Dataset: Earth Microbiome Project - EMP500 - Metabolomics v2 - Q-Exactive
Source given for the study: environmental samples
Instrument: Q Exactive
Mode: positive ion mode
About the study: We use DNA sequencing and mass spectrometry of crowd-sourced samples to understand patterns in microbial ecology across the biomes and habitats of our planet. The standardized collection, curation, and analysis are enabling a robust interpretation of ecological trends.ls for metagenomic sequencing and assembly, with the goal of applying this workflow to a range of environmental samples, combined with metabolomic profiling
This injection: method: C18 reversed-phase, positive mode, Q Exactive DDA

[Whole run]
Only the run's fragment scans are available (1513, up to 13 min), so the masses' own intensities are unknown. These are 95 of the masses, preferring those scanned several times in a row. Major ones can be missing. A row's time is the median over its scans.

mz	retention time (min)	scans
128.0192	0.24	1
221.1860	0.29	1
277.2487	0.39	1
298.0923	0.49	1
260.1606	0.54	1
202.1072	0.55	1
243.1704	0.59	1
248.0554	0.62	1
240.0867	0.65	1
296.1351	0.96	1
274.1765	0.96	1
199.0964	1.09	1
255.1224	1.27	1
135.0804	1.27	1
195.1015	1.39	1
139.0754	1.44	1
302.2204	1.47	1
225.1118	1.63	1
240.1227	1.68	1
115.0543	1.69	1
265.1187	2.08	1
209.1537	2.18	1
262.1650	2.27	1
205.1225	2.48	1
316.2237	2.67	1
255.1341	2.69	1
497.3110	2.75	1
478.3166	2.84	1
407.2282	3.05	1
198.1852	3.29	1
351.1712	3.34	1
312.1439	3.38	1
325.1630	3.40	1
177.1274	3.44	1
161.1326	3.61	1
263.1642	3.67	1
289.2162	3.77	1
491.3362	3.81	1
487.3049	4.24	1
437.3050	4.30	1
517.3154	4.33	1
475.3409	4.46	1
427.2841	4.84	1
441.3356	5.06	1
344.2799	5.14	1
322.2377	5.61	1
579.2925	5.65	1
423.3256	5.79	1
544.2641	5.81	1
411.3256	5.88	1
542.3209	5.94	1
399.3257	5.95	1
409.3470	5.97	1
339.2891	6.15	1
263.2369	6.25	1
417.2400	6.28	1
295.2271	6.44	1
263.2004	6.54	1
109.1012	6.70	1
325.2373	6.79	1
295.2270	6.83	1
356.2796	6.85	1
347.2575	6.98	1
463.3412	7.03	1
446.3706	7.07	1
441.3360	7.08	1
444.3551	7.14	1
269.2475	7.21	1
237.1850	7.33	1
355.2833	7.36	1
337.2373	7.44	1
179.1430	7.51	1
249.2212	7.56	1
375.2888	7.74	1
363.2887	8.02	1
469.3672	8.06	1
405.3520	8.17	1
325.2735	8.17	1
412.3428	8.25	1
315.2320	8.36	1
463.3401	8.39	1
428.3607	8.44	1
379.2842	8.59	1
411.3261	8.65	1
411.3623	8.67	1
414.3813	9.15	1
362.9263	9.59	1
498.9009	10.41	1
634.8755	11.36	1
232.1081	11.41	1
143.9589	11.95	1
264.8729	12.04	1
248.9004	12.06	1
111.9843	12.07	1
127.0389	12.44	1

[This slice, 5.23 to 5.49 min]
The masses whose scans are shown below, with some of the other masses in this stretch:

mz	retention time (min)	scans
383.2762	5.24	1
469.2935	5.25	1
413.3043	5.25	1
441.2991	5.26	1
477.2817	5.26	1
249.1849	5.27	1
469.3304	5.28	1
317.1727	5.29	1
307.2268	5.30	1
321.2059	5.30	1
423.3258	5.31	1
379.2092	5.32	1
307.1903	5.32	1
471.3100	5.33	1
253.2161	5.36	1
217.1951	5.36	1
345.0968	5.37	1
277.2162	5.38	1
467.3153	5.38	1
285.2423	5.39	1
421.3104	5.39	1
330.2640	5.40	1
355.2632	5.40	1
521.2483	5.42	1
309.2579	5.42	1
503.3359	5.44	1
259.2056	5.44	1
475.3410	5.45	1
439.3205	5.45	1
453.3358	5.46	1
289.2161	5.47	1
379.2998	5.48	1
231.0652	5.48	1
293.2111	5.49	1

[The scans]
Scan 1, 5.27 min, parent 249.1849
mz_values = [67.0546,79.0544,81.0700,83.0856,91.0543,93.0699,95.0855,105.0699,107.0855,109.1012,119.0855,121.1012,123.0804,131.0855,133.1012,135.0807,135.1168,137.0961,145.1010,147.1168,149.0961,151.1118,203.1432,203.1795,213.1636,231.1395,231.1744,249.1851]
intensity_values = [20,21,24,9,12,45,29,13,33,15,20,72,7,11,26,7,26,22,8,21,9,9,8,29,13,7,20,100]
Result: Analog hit: FA 18:4 | [M+H]+ | delta -28.0313 | -C2H4. (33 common, 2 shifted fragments) Ion C16H25O2+, neutral C16H24O2. Likely change: C2H4 fewer (chain two carbons shorter). The link is tentative.
Peak assignments:
  67.0546 C5H7+ (C11H18O2 lost)
  79.0544 C6H7+ (C10H18O2 lost)
  81.0700 C6H9+ (C10H16O2 lost)
  83.0856 C6H11+ (C10H14O2 lost)
  91.0543 C7H7+ (C9H18O2 lost)
  93.0699 C7H9+ (C9H16O2 lost)
  95.0855 C7H11+ (C9H14O2 lost)
  105.0699 C8H9+ (C8H16O2 lost)
  107.0855 C8H11+ (C8H14O2 lost)
  109.1012 C8H13+ (C8H12O2 lost)
  119.0855 C9H11+ (C7H14O2 lost)
  123.0804 C8H11O+ (C8H14O lost)
  137.0961 C9H13O+ (C7H12O lost)
  151.1118 C10H15O+ (C6H10O lost)
  231.1744 C16H23O+ (H2O lost)
  249.1851 precursor

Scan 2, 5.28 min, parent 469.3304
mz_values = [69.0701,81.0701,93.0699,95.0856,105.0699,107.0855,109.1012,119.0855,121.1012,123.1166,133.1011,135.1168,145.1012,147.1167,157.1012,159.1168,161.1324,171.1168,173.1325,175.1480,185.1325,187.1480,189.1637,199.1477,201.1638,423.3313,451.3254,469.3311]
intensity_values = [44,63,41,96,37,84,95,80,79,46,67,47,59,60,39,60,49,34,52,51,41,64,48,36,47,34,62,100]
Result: Ion formula C30H45O4+; adduct and structure open. (p = 1.00). Class: Prenol lipids.
Peak assignments:
  69.0701 C5H9+
  81.0701 C6H9+
  93.0699 C7H9+
  95.0856 C7H11+
  105.0699 C8H9+
  107.0855 C8H11+
  109.1012 C8H13+
  119.0855 C9H11+
  157.1012 C12H13+
  171.1168 C13H15+
  173.1325 C13H17+
  175.1480 C13H19+
  185.1325 C14H17+
  187.1480 C14H19+
  189.1637 C14H21+
  199.1477 C15H19+
  201.1638 C15H21+
  469.3311 precursor

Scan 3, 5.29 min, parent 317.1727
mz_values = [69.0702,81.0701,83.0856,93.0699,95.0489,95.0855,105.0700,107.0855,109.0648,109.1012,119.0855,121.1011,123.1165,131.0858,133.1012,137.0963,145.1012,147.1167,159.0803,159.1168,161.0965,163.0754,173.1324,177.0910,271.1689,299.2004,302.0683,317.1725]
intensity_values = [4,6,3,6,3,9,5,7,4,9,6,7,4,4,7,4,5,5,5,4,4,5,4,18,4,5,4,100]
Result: Ion formula C17H26NaO4+; adduct and structure open. Another ion of the same compound would help confirm this. (p = 0.92).
Peak assignments:
  69.0702 C5H9+
  81.0701 C6H9+
  83.0856 C6H11+
  93.0699 C7H9+
  95.0489 C6H7O+
  95.0855 C7H11+
  105.0700 C8H9+
  107.0855 C8H11+
  109.0648 C7H9O+
  109.1012 C8H13+
  119.0855 C9H11+ (C8H15NaO4 lost)
  137.0963 C9H13O+ (C8H13NaO3 lost)
  159.0803 C11H11O+
  161.0965 C11H13O+ (C6H13NaO3 lost)
  163.0754 C10H11O2+ (C7H15NaO2 lost)
  173.1324 C13H17+ (C4H9NaO4 lost)
  177.0910 C11H13O2+ (C6H13NaO2 lost)
  317.1725 precursor

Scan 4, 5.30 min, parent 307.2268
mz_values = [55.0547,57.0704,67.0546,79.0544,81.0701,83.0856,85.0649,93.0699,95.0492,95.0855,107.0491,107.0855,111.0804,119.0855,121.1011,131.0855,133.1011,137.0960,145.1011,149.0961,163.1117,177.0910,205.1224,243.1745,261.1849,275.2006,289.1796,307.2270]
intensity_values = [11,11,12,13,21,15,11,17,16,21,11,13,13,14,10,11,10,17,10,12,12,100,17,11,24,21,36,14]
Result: Ion formula C19H31O3+; adduct and structure open. (p = 1.00).
Peak assignments:
  55.0547 C4H7+
  57.0704 C4H9+
  67.0546 C5H7+
  79.0544 C6H7+
  81.0701 C6H9+
  83.0856 C6H11+
  85.0649 C5H9O+
  93.0699 C7H9+
  95.0492 C6H7O+
  95.0855 C7H11+
  107.0491 C7H7O+
  107.0855 C8H11+
  111.0804 C7H11O+ (C12H20O2 lost)
  119.0855 C9H11+ (C10H20O3 lost)
  137.0960 C9H13O+ (C10H18O2 lost)
  149.0961 C10H13O+ (C9H18O2 lost)
  163.1117 C11H15O+ (C8H16O2 lost)
  177.0910 C11H13O2+ (C8H18O lost)
  205.1224 C13H17O2+ (C6H14O lost)
  243.1745 C17H23O+
  261.1849 C17H25O2+ (C2H6O lost)
  275.2006 C18H27O2+ (CH4O lost)
  307.2270 precursor

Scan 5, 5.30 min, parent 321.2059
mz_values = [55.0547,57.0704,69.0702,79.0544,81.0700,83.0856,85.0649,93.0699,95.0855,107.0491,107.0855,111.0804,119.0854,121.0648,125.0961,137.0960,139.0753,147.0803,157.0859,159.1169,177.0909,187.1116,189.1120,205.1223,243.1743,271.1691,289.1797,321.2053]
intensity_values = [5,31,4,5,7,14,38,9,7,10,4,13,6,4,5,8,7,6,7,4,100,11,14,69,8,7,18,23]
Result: C19H29O4+; most likely C19H28O4 as [M+H]+. No structure assigned. (p = 0.79).
Peak assignments:
  55.0547 C4H7+
  57.0704 C4H9+
  69.0702 C5H9+
  79.0544 C6H7+
  81.0700 C6H9+
  83.0856 C6H11+
  85.0649 C5H9O+
  93.0699 C7H9+
  95.0855 C7H11+
  107.0491 C7H7O+
  107.0855 C8H11+
  111.0804 C7H11O+
  119.0854 C9H11+
  121.0648 C8H9O+
  125.0961 C8H13O+ (C11H16O3 lost)
  137.0960 C9H13O+ (C10H16O3 lost)
  139.0753 C8H11O2+ (C11H18O2 lost)
  147.0803 C10H11O+ (C9H18O3 lost)
  157.0859 C8H13O3+ (C11H16O lost)
  177.0909 C11H13O2+ (C8H16O2 lost)
  187.1116 C13H15O+ (C6H14O3 lost)
  189.1120 C9H17O4+ (C10H12 lost)
  205.1223 C13H17O2+ (C6H12O2 lost)
  243.1743 C17H23O+ (C2H6O3 lost)
  271.1691 C18H23O2+
  289.1797 C18H25O3+ (CH4O lost)
  321.2053 precursor

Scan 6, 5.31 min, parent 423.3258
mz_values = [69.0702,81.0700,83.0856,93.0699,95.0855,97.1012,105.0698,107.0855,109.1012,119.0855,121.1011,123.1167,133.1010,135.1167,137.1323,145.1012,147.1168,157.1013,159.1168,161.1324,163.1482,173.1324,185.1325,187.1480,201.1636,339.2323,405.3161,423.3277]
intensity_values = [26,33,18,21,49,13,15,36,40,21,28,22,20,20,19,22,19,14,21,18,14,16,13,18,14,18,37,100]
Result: Ion formula C29H43O2+; adduct and structure open. (p = 1.00).
Peak assignments:
  69.0702 C5H9+
  81.0700 C6H9+
  83.0856 C6H11+
  93.0699 C7H9+
  95.0855 C7H11+
  97.1012 C7H13+
  105.0698 C8H9+
  107.0855 C8H11+
  109.1012 C8H13+
  119.0855 C9H11+
  137.1323 C10H17+
  157.1013 C12H13+
  163.1482 C12H19+
  173.1324 C13H17+
  185.1325 C14H17+
  187.1480 C14H19+
  201.1636 C15H21+
  339.2323 C23H31O2+ (C6H12 lost)
  405.3161 C29H41O+ (H2O lost)
  423.3277 precursor

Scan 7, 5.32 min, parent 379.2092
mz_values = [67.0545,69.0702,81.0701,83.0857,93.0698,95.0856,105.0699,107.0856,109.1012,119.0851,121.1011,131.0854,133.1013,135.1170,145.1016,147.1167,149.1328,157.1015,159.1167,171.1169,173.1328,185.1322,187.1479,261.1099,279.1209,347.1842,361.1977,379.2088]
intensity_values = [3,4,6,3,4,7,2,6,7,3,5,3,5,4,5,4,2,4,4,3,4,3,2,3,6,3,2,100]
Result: C19H32NaO6+; most likely C19H32O6 as [M+Na]+. No structure assigned. (p = 0.92).
Peak assignments:
  67.0545 C5H7+
  69.0702 C5H9+
  81.0701 C6H9+
  83.0857 C6H11+
  93.0698 C7H9+
  95.0856 C7H11+
  105.0699 C8H9+
  107.0856 C8H11+
  109.1012 C8H13+
  119.0851 C9H11+
  149.1328 C11H17+
  157.1015 C12H13+
  171.1169 C13H15+
  173.1328 C13H17+
  185.1322 C14H17+
  187.1479 C14H19+
  261.1099 C13H18NaO4+ (C6H14O2 lost)
  279.1209 C13H20NaO5+ (C6H12O lost)
  361.1977 C19H30NaO5+ (H2O lost)
  379.2088 precursor
Candidates for C19H32O6 [M+Na]+, with the chance of each:
  CCCCCC(C=CC1C2CC(OO2)C1CCCCC(=O)OC)OO, p=0.19
  CCC=CCC(OO)C1CC(C=CCCCCCCC(=O)OC)OO1, p=0.04
  CCC1C2CC(OO2)C1C=CC(CCCCCCCC(=O)OC)OO, p=0.03
  other, p=0.74

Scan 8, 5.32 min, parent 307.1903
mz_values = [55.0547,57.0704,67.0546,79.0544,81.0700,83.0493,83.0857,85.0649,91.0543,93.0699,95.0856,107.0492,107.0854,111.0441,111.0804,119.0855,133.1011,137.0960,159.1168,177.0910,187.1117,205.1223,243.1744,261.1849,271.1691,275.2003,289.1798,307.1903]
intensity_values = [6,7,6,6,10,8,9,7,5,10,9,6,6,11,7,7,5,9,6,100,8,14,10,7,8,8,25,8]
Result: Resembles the [M+H-2H2O]+ spectrum of FA 18:2;O3 (m/z 293.2111); the precursor differs by +O -H2. 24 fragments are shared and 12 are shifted. Ion formula C18H27O4+. The link is tentative.
Peak assignments:
  55.0547 C4H7+
  67.0546 C5H7+
  79.0544 C6H7+
  81.0700 C6H9+
  83.0493 C5H7O+
  83.0857 C6H11+
  91.0543 C7H7+
  93.0699 C7H9+
  95.0856 C7H11+
  107.0492 C7H7O+
  107.0854 C8H11+
  111.0441 C6H7O2+ (C12H20O2 lost)
  111.0804 C7H11O+ (C11H16O3 lost)
  119.0855 C9H11+ (C9H16O4 lost)
  137.0960 C9H13O+ (C9H14O3 lost)
  177.0910 C11H13O2+ (C7H14O2 lost)
  187.1117 C13H15O+ (C5H12O3 lost)
  243.1744 C17H23O+ (CH2O2 + H2O lost)
  261.1849 C17H25O2+ (CH2O2 lost)
  271.1691 C18H23O2+ (2 H2O lost)
  289.1798 C18H25O3+ (H2O lost)
  307.1903 precursor

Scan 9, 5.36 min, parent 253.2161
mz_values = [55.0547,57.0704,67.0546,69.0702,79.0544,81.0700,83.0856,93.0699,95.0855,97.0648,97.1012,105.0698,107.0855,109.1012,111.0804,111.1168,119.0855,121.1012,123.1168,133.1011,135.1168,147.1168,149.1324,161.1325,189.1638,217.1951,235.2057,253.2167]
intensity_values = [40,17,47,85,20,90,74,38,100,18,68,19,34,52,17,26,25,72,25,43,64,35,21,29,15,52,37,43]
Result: Ion formula C16H29O2+; adduct and structure open. (p = 1.00). Class: Fatty Acyls.
Peak assignments:
  55.0547 C4H7+ (C12H22O2 lost)
  57.0704 C4H9+ (C12H20O2 lost)
  67.0546 C5H7+ (C11H22O2 lost)
  69.0702 C5H9+ (C11H20O2 lost)
  79.0544 C6H7+ (C10H22O2 lost)
  81.0700 C6H9+ (C10H20O2 lost)
  83.0856 C6H11+ (C10H18O2 lost)
  93.0699 C7H9+ (C9H20O2 lost)
  95.0855 C7H11+ (C9H18O2 lost)
  97.0648 C6H9O+ (C10H20O lost)
  97.1012 C7H13+ (C9H16O2 lost)
  105.0698 C8H9+
  107.0855 C8H11+ (C8H18O2 lost)
  109.1012 C8H13+ (C8H16O2 lost)
  111.0804 C7H11O+ (C9H18O lost)
  111.1168 C8H15+ (C8H14O2 lost)
  119.0855 C9H11+
  149.1324 C11H17+ (C5H12O2 lost)
  189.1638 C14H21+
  217.1951 C16H25+ (2 H2O lost)
  235.2057 C16H27O+ (H2O lost)
  253.2167 precursor

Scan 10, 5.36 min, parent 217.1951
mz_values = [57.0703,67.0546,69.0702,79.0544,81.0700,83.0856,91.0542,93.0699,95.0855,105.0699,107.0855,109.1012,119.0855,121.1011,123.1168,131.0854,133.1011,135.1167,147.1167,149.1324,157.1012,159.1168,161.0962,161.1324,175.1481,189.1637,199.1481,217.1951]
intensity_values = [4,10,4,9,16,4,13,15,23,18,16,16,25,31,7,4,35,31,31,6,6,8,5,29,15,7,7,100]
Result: Ion formula C16H25+; adduct and structure open. (p = 1.00).
Peak assignments:
  57.0703 C4H9+ (C12H16 lost)
  67.0546 C5H7+ (C11H18 lost)
  69.0702 C5H9+ (C11H16 lost)
  79.0544 C6H7+ (C10H18 lost)
  81.0700 C6H9+ (C10H16 lost)
  83.0856 C6H11+ (C10H14 lost)
  91.0542 C7H7+ (C9H18 lost)
  93.0699 C7H9+ (C9H16 lost)
  95.0855 C7H11+ (C9H14 lost)
  105.0699 C8H9+ (C8H16 lost)
  107.0855 C8H11+ (C8H14 lost)
  109.1012 C8H13+ (C8H12 lost)
  119.0855 C9H11+ (C7H14 lost)
  149.1324 C11H17+ (C5H8 lost)
  175.1481 C13H19+ (C3H6 lost)
  189.1637 C14H21+ (C2H4 lost)
  217.1951 precursor

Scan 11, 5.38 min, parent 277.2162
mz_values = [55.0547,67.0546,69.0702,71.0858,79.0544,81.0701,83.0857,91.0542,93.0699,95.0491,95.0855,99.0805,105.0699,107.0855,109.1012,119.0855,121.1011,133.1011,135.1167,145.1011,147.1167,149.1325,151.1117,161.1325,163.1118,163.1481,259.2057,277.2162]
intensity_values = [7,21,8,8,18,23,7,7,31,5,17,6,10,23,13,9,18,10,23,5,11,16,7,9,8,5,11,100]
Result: Ion formula C18H29O2+; adduct and structure open. (p = 1.00).
Peak assignments:
  55.0547 C4H7+
  67.0546 C5H7+
  69.0702 C5H9+
  71.0858 C5H11+
  79.0544 C6H7+ (C12H22O2 lost)
  81.0701 C6H9+ (C12H20O2 lost)
  83.0857 C6H11+ (C12H18O2 lost)
  91.0542 C7H7+ (C11H22O2 lost)
  93.0699 C7H9+ (C11H20O2 lost)
  95.0491 C6H7O+ (C12H22O lost)
  95.0855 C7H11+ (C11H18O2 lost)
  99.0805 C6H11O+ (C12H18O lost)
  105.0699 C8H9+ (C10H20O2 lost)
  107.0855 C8H11+ (C10H18O2 lost)
  109.1012 C8H13+ (C10H16O2 lost)
  119.0855 C9H11+ (C9H18O2 lost)
  149.1325 C11H17+ (C7H12O2 lost)
  151.1117 C10H15O+ (C8H14O lost)
  163.1118 C11H15O+ (C7H14O lost)
  163.1481 C12H19+ (C6H10O2 lost)
  259.2057 C18H27O+ (H2O lost)
  277.2162 precursor

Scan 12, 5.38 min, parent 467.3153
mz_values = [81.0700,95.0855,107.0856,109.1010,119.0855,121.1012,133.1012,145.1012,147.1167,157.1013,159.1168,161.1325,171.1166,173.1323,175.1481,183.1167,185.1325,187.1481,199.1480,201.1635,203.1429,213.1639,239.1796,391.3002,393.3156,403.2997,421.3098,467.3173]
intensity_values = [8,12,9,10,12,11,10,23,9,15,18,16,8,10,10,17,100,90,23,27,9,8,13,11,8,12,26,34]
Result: Ion formula C30H43O4+; adduct and structure open. (p = 1.00).
Peak assignments:
  81.0700 C6H9+
  95.0855 C7H11+
  107.0856 C8H11+
  109.1010 C8H13+
  119.0855 C9H11+
  157.1013 C12H13+
  171.1166 C13H15+
  173.1323 C13H17+
  175.1481 C13H19+
  183.1167 C14H15+
  185.1325 C14H17+
  187.1481 C14H19+
  199.1480 C15H19+
  201.1635 C15H21+
  203.1429 C14H19O+
  213.1639 C16H21+
  239.1796 C18H23+
  391.3002 C28H39O+ (C2H4O3 lost)
  393.3156 C28H41O+ (C2H2O3 lost)
  403.2997 C29H39O+ (CH2O2 + H2O lost)
  421.3098 C29H41O2+ (CH2O2 lost)
  467.3173 precursor

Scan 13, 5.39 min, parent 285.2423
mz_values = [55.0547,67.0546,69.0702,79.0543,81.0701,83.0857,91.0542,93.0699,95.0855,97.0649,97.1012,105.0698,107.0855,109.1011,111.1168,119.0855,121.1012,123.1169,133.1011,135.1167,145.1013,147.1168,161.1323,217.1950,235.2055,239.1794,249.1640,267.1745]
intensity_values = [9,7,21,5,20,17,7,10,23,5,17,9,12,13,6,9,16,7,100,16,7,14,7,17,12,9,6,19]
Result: Ion formula C17H33O3+; adduct and structure open. (p = 1.00).
Peak assignments:
  55.0547 C4H7+
  67.0546 C5H7+
  69.0702 C5H9+
  79.0543 C6H7+
  81.0701 C6H9+
  83.0857 C6H11+
  91.0542 C7H7+
  93.0699 C7H9+
  95.0855 C7H11+ (C10H22O3 lost)
  97.0649 C6H9O+ (C11H24O2 lost)
  97.1012 C7H13+ (C10H20O3 lost)
  105.0698 C8H9+
  107.0855 C8H11+
  109.1011 C8H13+ (C9H20O3 lost)
  111.1168 C8H15+ (C9H18O3 lost)
  119.0855 C9H11+
  217.1950 C16H25+
  235.2055 C16H27O+

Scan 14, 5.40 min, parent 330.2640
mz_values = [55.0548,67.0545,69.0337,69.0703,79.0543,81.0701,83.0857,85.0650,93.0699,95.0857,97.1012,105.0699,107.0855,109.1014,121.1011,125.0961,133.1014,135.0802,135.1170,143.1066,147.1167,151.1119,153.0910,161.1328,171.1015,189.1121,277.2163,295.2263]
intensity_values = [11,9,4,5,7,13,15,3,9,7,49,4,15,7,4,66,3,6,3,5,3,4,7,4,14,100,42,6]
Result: Ion formula C18H36NO4+; adduct and structure open. (p = 1.00). Class: Fatty Acyls.
Peak assignments:
  55.0548 C4H7+
  67.0545 C5H7+
  69.0703 C5H9+
  79.0543 C6H7+
  81.0701 C6H9+
  83.0857 C6H11+
  93.0699 C7H9+
  95.0857 C7H11+
  97.1012 C7H13+
  107.0855 C8H11+
  109.1014 C8H13+
  125.0961 C8H13O+
  135.0802 C9H11O+
  143.1066 C8H15O2+ (C10H21NO2 lost)
  153.0910 C9H13O2+
  171.1015 C9H15O3+ (C9H21NO lost)
  189.1121 C9H17O4+ (C9H19N lost)
  277.2163 C18H29O2+ (2 H2O + NH3 lost)
  295.2263 C18H31O3+ (H2O + NH3 lost)

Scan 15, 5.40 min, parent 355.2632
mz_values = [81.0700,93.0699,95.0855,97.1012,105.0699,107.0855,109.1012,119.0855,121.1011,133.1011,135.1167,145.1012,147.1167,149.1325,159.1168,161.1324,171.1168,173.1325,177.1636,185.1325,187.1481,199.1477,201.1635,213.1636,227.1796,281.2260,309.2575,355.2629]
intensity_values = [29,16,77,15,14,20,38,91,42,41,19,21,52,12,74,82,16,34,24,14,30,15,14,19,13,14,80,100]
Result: Ion formula C24H35O2+; adduct and structure open. (p = 0.99).
Peak assignments:
  81.0700 C6H9+
  93.0699 C7H9+
  95.0855 C7H11+
  97.1012 C7H13+
  105.0699 C8H9+
  107.0855 C8H11+
  109.1012 C8H13+
  119.0855 C9H11+
  149.1325 C11H17+
  171.1168 C13H15+ (C11H20O2 lost)
  173.1325 C13H17+ (C11H18O2 lost)
  177.1636 C13H21+ (C11H14O2 lost)
  185.1325 C14H17+ (C10H18O2 lost)
  187.1481 C14H19+ (C10H16O2 lost)
  199.1477 C15H19+ (C9H16O2 lost)
  201.1635 C15H21+ (C9H14O2 lost)
  213.1636 C16H21+ (C8H14O2 lost)
  227.1796 C17H23+ (C7H12O2 lost)
  281.2260 C21H29+ (C3H6O2 lost)
  309.2575 C23H33+ (CH2O2 lost)
  355.2629 precursor

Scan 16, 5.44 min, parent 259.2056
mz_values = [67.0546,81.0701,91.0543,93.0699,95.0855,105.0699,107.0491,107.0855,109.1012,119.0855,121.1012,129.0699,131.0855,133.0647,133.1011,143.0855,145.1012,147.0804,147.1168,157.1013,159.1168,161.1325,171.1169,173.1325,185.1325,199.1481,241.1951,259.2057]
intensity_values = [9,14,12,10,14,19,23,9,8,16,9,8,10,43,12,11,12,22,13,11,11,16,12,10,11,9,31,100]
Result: Ion formula C18H27O+; adduct and structure open. (p = 1.00).
Peak assignments:
  67.0546 C5H7+ (C13H20O lost)
  81.0701 C6H9+ (C12H18O lost)
  91.0543 C7H7+ (C11H20O lost)
  93.0699 C7H9+ (C11H18O lost)
  95.0855 C7H11+ (C11H16O lost)
  105.0699 C8H9+ (C10H18O lost)
  107.0491 C7H7O+ (C11H20 lost)
  107.0855 C8H11+ (C10H16O lost)
  109.1012 C8H13+ (C10H14O lost)
  119.0855 C9H11+ (C9H16O lost)
  129.0699 C10H9+ (C8H18O lost)
  133.0647 C9H9O+ (C9H18 lost)
  143.0855 C11H11+ (C7H16O lost)
  147.0804 C10H11O+ (C8H16 lost)
  157.1013 C12H13+ (C6H14O lost)
  171.1169 C13H15+ (C5H12O lost)
  173.1325 C13H17+ (C5H10O lost)
  185.1325 C14H17+ (C4H10O lost)
  199.1481 C15H19+ (C3H8O lost)
  241.1951 C18H25+ (H2O lost)
  259.2057 precursor

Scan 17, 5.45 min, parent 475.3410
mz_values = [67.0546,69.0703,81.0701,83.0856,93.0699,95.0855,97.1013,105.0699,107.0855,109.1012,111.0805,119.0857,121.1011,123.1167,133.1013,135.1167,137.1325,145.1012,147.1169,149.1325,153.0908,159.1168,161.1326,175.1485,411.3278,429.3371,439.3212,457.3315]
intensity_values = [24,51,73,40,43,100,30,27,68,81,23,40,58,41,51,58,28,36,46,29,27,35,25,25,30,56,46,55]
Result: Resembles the [M+H]+ spectrum of Ergosterol peroxide (CC(C)C(C)C=CC(C)C1CCC2C1(C)CCC1C23C=CC2(CC(O)CCC12C)OO3, m/z 429.3363); the precursor differs by +CH2O2. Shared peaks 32, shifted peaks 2. That gives C29H46O5 ([M+H]+). Treat the relationship as a lead only.
Peak assignments:
  67.0546 C5H7+
  69.0703 C5H9+
  81.0701 C6H9+
  83.0856 C6H11+
  93.0699 C7H9+
  95.0855 C7H11+
  97.1013 C7H13+
  105.0699 C8H9+
  107.0855 C8H11+
  109.1012 C8H13+
  119.0857 C9H11+
  137.1325 C10H17+
  149.1325 C11H17+
  153.0908 C9H13O2+
  175.1485 C13H19+
  439.3212 C29H43O3+ (2 H2O lost)
  457.3315 C29H45O4+ (H2O lost)

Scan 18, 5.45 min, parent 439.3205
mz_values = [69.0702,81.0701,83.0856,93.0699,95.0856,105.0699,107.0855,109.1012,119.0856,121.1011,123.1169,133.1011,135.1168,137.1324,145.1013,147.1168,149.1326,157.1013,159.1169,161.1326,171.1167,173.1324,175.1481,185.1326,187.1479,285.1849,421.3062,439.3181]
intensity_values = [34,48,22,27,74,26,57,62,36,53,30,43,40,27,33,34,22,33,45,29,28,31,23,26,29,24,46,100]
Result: Comes out with scan 17, and together they fit one molecule, C29H46O5, as [M+H]+ there and [M+H-2H2O]+ here. That would make the ion C29H43O3+.
Peak assignments:
  69.0702 C5H9+
  81.0701 C6H9+
  83.0856 C6H11+
  93.0699 C7H9+
  95.0856 C7H11+
  105.0699 C8H9+
  107.0855 C8H11+
  109.1012 C8H13+
  119.0856 C9H11+
  137.1324 C10H17+
  149.1326 C11H17+
  157.1013 C12H13+
  171.1167 C13H15+
  173.1324 C13H17+
  175.1481 C13H19+
  185.1326 C14H17+
  187.1479 C14H19+
  285.1849 C19H25O2+ (C10H18O lost)
  439.3181 precursor

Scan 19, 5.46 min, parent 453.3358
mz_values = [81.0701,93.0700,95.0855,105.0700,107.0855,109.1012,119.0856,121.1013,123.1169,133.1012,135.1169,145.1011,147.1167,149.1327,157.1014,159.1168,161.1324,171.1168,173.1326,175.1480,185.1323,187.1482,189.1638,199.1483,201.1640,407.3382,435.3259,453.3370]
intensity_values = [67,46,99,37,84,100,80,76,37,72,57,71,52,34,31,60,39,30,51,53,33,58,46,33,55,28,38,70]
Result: Ion formula C30H45O3+; adduct and structure open. (p = 1.00).
Peak assignments:
  81.0701 C6H9+
  93.0700 C7H9+
  95.0855 C7H11+
  105.0700 C8H9+
  107.0855 C8H11+
  109.1012 C8H13+
  119.0856 C9H11+
  149.1327 C11H17+
  157.1014 C12H13+
  171.1168 C13H15+
  173.1326 C13H17+
  175.1480 C13H19+
  185.1323 C14H17+
  187.1482 C14H19+
  189.1638 C14H21+
  199.1483 C15H19+
  201.1640 C15H21+
  435.3259 C30H43O2+ (H2O lost)
  453.3370 precursor

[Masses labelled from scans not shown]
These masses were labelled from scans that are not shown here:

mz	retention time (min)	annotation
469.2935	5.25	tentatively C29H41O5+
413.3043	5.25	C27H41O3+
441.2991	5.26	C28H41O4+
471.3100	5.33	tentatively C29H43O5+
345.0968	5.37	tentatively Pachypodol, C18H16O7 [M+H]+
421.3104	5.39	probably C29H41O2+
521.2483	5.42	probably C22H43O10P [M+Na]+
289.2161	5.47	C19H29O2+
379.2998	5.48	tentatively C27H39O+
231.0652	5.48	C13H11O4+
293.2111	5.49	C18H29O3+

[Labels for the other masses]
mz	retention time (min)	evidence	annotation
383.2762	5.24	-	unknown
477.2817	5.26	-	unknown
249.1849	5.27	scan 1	probably C16H24O2 [M+H]+
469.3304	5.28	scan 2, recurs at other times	C30H45O4+ (perhaps background, or a peak's tail)
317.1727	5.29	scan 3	probably C17H26NaO4+
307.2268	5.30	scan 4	C19H31O3+
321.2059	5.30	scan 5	probably C19H28O4 [M+H]+
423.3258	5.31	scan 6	C29H43O2+
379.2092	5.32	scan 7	probably C19H32O6 [M+Na]+
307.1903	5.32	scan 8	C18H27O4+
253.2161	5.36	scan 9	C16H29O2+
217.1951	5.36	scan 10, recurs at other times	C16H25+ (perhaps background, or a peak's tail)
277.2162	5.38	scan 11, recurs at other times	C18H29O2+ (perhaps background, or a peak's tail)
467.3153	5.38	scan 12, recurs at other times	C30H43O4+ (perhaps background, or a peak's tail)
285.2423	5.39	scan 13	C17H33O3+
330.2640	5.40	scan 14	C18H36NO4+
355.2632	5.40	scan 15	C24H35O2+
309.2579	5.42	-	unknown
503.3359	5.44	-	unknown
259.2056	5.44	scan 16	C18H27O+
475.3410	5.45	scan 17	probably C29H46O5 [M+H]+
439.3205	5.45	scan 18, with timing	probably [M+H-2H2O]+ of the molecule that gives 475.3410 (C29H46O5)
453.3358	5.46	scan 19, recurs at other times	C30H45O3+ (perhaps background, or a peak's tail)

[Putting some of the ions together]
- At 5.45 min, 2 masses probably come from one molecule, C29H46O5: 475.3410 [M+H]+ and 439.3205 [M+H-2H2O]+.